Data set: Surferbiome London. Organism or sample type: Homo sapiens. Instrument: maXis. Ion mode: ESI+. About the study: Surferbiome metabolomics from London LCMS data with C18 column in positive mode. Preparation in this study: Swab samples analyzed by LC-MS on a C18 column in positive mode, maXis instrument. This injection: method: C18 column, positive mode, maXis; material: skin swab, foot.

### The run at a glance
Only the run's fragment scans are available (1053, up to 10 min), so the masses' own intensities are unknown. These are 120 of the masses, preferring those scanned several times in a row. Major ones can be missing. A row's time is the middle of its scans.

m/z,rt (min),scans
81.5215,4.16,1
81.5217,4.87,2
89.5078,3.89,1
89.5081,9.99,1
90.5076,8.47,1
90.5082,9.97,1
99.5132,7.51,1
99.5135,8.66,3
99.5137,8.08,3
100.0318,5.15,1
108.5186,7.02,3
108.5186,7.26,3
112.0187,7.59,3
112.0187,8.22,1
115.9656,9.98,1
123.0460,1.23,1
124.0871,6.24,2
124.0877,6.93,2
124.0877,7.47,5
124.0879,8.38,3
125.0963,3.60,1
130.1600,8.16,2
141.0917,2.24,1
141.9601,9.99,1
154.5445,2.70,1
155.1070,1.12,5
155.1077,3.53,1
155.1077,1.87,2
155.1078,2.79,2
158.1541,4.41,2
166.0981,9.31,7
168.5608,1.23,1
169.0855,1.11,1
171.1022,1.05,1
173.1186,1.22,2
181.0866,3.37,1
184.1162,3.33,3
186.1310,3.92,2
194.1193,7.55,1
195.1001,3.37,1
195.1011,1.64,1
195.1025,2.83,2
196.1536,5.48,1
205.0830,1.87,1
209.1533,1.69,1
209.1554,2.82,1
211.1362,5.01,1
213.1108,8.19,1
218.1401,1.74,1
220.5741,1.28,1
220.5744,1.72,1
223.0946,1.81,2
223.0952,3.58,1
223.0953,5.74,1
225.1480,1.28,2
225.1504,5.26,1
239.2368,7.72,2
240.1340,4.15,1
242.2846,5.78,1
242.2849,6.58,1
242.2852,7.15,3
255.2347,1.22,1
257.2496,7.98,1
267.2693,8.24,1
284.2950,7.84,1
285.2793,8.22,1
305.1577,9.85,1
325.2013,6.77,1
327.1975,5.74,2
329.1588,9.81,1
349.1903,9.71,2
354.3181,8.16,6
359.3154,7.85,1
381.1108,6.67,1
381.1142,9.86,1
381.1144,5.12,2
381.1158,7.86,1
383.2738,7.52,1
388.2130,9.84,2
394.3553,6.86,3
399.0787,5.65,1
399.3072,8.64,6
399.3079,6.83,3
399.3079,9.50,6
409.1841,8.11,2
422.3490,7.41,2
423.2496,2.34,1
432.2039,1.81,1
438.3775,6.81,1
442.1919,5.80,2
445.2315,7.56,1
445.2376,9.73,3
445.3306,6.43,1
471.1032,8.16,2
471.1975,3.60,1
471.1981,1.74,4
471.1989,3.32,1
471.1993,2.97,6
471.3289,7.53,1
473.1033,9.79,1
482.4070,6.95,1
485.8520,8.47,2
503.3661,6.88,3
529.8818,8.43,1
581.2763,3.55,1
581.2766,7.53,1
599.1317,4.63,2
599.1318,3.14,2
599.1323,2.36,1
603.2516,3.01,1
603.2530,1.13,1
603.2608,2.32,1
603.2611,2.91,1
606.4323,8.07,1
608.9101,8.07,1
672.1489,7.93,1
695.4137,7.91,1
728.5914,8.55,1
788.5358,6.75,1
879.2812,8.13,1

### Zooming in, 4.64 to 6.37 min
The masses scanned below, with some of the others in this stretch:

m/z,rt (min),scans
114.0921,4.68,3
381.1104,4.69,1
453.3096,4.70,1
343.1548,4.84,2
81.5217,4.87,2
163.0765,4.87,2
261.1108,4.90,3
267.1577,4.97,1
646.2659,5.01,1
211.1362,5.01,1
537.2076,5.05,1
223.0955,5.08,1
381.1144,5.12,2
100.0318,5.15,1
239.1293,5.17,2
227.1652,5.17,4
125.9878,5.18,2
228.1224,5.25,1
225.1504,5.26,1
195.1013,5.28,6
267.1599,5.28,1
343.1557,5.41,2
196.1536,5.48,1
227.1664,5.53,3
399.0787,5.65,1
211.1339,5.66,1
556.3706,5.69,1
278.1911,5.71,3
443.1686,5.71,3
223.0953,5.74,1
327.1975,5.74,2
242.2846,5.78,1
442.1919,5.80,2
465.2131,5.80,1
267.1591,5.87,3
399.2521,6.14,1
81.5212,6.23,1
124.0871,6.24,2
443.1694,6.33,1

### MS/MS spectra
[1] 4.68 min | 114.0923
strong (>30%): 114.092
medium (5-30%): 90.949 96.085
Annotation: The ion is C6H12NO+. A better scan would help confirm this.

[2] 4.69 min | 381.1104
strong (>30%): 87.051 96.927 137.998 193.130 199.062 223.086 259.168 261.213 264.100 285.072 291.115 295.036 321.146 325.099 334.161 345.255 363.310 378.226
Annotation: Best ion formula, uncertain: C20H22KO5+. This ion alone may not settle the call. Some main peaks are unassigned, so the spectrum may be mixed.

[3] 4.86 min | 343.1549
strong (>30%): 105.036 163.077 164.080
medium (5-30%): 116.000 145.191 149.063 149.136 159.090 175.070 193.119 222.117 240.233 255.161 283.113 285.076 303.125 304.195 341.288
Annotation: The ion is C20H23O5+.

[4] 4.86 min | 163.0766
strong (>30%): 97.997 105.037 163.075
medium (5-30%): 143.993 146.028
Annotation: The ion is C10H11O2+. A better scan would help confirm this.

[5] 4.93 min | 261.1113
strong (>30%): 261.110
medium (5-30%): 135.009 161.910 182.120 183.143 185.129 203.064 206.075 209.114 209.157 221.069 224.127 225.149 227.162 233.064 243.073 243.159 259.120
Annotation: Best ion formula, uncertain: C13H18NaO4+. This ion alone may not settle the call. Some main peaks are unassigned, so the spectrum may be mixed.

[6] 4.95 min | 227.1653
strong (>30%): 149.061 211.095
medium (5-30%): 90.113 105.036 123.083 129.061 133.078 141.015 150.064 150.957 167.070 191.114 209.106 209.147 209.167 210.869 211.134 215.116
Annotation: Best ion formula, uncertain: C13H23O3+. A better scan would help confirm this. Some main peaks are unassigned, so the spectrum may be mixed.

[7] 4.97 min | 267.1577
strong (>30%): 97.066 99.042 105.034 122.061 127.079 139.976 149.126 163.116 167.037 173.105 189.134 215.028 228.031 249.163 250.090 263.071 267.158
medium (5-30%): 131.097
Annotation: Best ion formula, uncertain: C15H23O4+. A better scan would help confirm this. Some main peaks are unassigned, so the spectrum may be mixed.

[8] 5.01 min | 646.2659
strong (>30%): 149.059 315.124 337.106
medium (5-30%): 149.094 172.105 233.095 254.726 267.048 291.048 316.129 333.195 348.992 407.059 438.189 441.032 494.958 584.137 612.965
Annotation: [2M+NH4]+ of C18H18O5; best candidate, uncertain: Diethylene glycol dibenzoate, O=C(OCCOCCOC(=O)c1ccccc1)c1ccccc1. This ion alone may not settle the call.
Fragment ions:
m/z 438.189 C25H28NO6+
m/z 337.106 C20H17O5+
m/z 316.129 C18H20O5+•
m/z 315.124 C21H17NO2+•
m/z 291.048 C14H11O7+
m/z 267.048 C12H11O7+
m/z 233.095 C17H13O+
m/z 149.059 C9H9O2+

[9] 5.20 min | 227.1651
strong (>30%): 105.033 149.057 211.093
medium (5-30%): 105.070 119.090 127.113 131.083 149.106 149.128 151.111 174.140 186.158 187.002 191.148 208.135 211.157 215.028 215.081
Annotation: Best ion formula, uncertain: C13H23O3+. Some main peaks are unassigned, so the spectrum may be mixed.

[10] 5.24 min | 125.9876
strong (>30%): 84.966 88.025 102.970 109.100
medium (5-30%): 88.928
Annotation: Reads as inorganic or metal-containing ion.

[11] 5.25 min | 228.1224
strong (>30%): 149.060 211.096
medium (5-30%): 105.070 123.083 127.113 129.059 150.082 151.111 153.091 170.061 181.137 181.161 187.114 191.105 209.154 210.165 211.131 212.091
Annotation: Best ion formula, uncertain: C11H18NO4+. This spectrum alone may not be enough to confirm it.

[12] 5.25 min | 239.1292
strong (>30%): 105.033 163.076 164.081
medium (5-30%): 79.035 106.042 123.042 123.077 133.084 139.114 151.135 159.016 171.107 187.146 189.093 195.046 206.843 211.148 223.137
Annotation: The ion is C13H19O4+. A better scan would help confirm this. Some main peaks are unassigned, so the spectrum may be mixed.

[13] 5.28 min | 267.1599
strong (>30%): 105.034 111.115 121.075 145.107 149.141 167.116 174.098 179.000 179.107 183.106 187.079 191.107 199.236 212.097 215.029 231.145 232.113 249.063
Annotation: By mass alone: 145.107 C5H13N4O+, 121.075 C7H9N2+. Formula: undetermined. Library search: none.

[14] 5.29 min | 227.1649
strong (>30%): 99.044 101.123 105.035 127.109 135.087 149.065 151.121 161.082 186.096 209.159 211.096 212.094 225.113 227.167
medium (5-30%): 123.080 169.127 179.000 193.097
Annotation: Best ion formula, uncertain: C13H23O3+. A better scan would help confirm this. Some main peaks are unassigned, so the spectrum may be mixed.

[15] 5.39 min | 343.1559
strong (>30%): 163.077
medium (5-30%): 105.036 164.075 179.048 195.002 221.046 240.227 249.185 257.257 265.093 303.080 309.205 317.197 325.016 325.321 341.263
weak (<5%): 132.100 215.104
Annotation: The ion is C20H23O5+. A better scan would help confirm this. Some main peaks are unassigned, so the spectrum may be mixed.

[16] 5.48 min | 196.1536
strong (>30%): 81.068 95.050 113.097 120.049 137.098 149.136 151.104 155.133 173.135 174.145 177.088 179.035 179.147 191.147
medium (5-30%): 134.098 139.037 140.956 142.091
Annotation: Formula: undetermined. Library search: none.

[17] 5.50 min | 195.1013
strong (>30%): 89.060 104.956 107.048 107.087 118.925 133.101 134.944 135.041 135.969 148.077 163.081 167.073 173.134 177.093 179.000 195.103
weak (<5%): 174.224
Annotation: By mass alone: 133.101 C10H13+, 89.060 C4H9O2+. Often a marker: 89.060 (polyethylene glycol unit); isomers are possible. Formula: undetermined. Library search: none.

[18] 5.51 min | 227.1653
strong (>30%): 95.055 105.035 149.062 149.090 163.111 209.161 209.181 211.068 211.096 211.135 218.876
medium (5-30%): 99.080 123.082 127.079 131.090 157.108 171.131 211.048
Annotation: Best ion formula, uncertain: C13H23O3+. A better scan would help confirm this. Some main peaks are unassigned, so the spectrum may be mixed.

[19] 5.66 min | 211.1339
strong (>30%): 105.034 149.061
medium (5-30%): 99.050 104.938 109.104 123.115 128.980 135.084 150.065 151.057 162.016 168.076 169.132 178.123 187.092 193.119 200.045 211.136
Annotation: Best ion formula, uncertain: C12H19O3+. This spectrum alone may not be enough to confirm it. Some main peaks are unassigned, so the spectrum may be mixed.

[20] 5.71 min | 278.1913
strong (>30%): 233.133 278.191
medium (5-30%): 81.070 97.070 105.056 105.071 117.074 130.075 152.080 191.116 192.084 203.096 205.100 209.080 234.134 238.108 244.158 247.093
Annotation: Precursor loses C2H7N to 233.133. By mass alone: 81.070 C6H9+. Formula: undetermined. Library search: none.

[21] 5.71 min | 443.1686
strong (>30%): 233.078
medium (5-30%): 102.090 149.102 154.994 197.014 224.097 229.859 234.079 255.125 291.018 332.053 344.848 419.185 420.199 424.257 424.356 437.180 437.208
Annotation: Best ion formula, uncertain: C22H28NaO8+. Some main peaks are unassigned, so the spectrum may be mixed.

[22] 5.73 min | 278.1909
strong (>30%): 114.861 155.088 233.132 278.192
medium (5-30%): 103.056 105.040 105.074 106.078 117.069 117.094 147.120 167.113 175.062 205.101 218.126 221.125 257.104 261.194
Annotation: Precursor loses C2H7N to 233.132. By mass alone: 117.069 C9H9+. Formula: undetermined. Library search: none.

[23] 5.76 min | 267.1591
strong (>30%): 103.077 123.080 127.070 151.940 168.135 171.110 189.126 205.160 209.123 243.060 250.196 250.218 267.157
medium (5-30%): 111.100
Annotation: Best ion formula, uncertain: C15H23O4+. A better scan would help confirm this.

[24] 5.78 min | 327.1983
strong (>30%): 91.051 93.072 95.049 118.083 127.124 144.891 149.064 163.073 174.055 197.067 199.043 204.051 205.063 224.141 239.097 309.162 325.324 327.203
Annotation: By mass alone: 95.049 C6H7O+. Formula: undetermined. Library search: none.

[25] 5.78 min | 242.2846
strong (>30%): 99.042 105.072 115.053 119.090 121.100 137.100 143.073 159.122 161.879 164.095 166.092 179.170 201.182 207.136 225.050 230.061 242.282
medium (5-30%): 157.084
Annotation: Best ion formula, uncertain: C16H36N+. Some main peaks are unassigned, so the spectrum may be mixed.

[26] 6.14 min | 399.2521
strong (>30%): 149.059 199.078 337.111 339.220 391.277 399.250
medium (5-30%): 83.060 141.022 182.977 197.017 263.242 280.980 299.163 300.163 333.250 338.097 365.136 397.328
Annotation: Best ion formula, uncertain: C18H40O7P+. Some main peaks are unassigned, so the spectrum may be mixed.

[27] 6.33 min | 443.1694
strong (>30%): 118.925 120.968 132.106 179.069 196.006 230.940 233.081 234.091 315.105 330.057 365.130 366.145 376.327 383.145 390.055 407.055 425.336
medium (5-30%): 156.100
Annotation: Best ion formula, uncertain: C22H28NaO8+. A better scan would help confirm this. Some main peaks are unassigned, so the spectrum may be mixed.

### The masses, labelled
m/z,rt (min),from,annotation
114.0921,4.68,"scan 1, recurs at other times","probably C6H12NO+ (perhaps background, or a peak's tail)"
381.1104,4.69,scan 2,tentatively C20H22KO5+ (the spectrum may be mixed)
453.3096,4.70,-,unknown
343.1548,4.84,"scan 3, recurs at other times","probably C20H23O5+ (perhaps background, or a peak's tail)"
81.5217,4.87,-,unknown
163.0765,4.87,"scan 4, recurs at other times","probably C10H11O2+ (perhaps background, or a peak's tail)"
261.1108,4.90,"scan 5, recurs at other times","tentatively C13H18NaO4+ (the spectrum may be mixed) (perhaps background, or a peak's tail)"
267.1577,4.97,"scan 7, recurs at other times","tentatively C15H23O4+ (the spectrum may be mixed) (perhaps background, or a peak's tail)"
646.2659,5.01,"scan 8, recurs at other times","tentatively Diethylene glycol dibenzoate, C18H18O5 [2M+NH4]+, usually a lab contaminant (perhaps background, or a peak's tail)"
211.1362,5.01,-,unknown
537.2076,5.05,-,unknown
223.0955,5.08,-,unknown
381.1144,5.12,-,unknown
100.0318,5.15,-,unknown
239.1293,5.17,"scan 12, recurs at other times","probably C13H19O4+ (the spectrum may be mixed) (perhaps background, or a peak's tail)"
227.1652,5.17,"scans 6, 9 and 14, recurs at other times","tentatively C13H23O3+ (the spectrum may be mixed) (perhaps background, or a peak's tail)"
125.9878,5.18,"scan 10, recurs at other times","probably an inorganic or metal-containing ion (perhaps background, or a peak's tail)"
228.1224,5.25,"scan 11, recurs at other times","tentatively C11H18NO4+ (perhaps background, or a peak's tail)"
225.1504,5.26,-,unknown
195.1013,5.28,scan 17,unknown
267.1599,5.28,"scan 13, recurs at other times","unknown (perhaps background, or a peak's tail)"
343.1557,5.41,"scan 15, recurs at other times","probably C20H23O5+ (the spectrum may be mixed) (perhaps background, or a peak's tail)"
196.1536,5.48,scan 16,unknown
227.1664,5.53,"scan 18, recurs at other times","tentatively C13H23O3+ (the spectrum may be mixed) (perhaps background, or a peak's tail)"
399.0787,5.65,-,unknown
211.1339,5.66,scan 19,tentatively C12H19O3+ (the spectrum may be mixed)
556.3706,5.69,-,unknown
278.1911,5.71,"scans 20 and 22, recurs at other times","unknown (perhaps background, or a peak's tail)"
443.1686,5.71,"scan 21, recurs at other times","tentatively C22H28NaO8+ (the spectrum may be mixed) (perhaps background, or a peak's tail)"
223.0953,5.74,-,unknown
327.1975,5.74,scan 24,unknown
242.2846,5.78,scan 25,tentatively C16H36N+ (the spectrum may be mixed)
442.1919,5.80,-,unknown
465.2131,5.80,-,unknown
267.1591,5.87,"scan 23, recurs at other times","tentatively C15H23O4+ (perhaps background, or a peak's tail)"
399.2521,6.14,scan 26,tentatively C18H40O7P+ (the spectrum may be mixed)
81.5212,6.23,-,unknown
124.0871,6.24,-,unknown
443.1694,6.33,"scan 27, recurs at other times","tentatively C22H28NaO8+ (the spectrum may be mixed) (perhaps background, or a peak's tail)"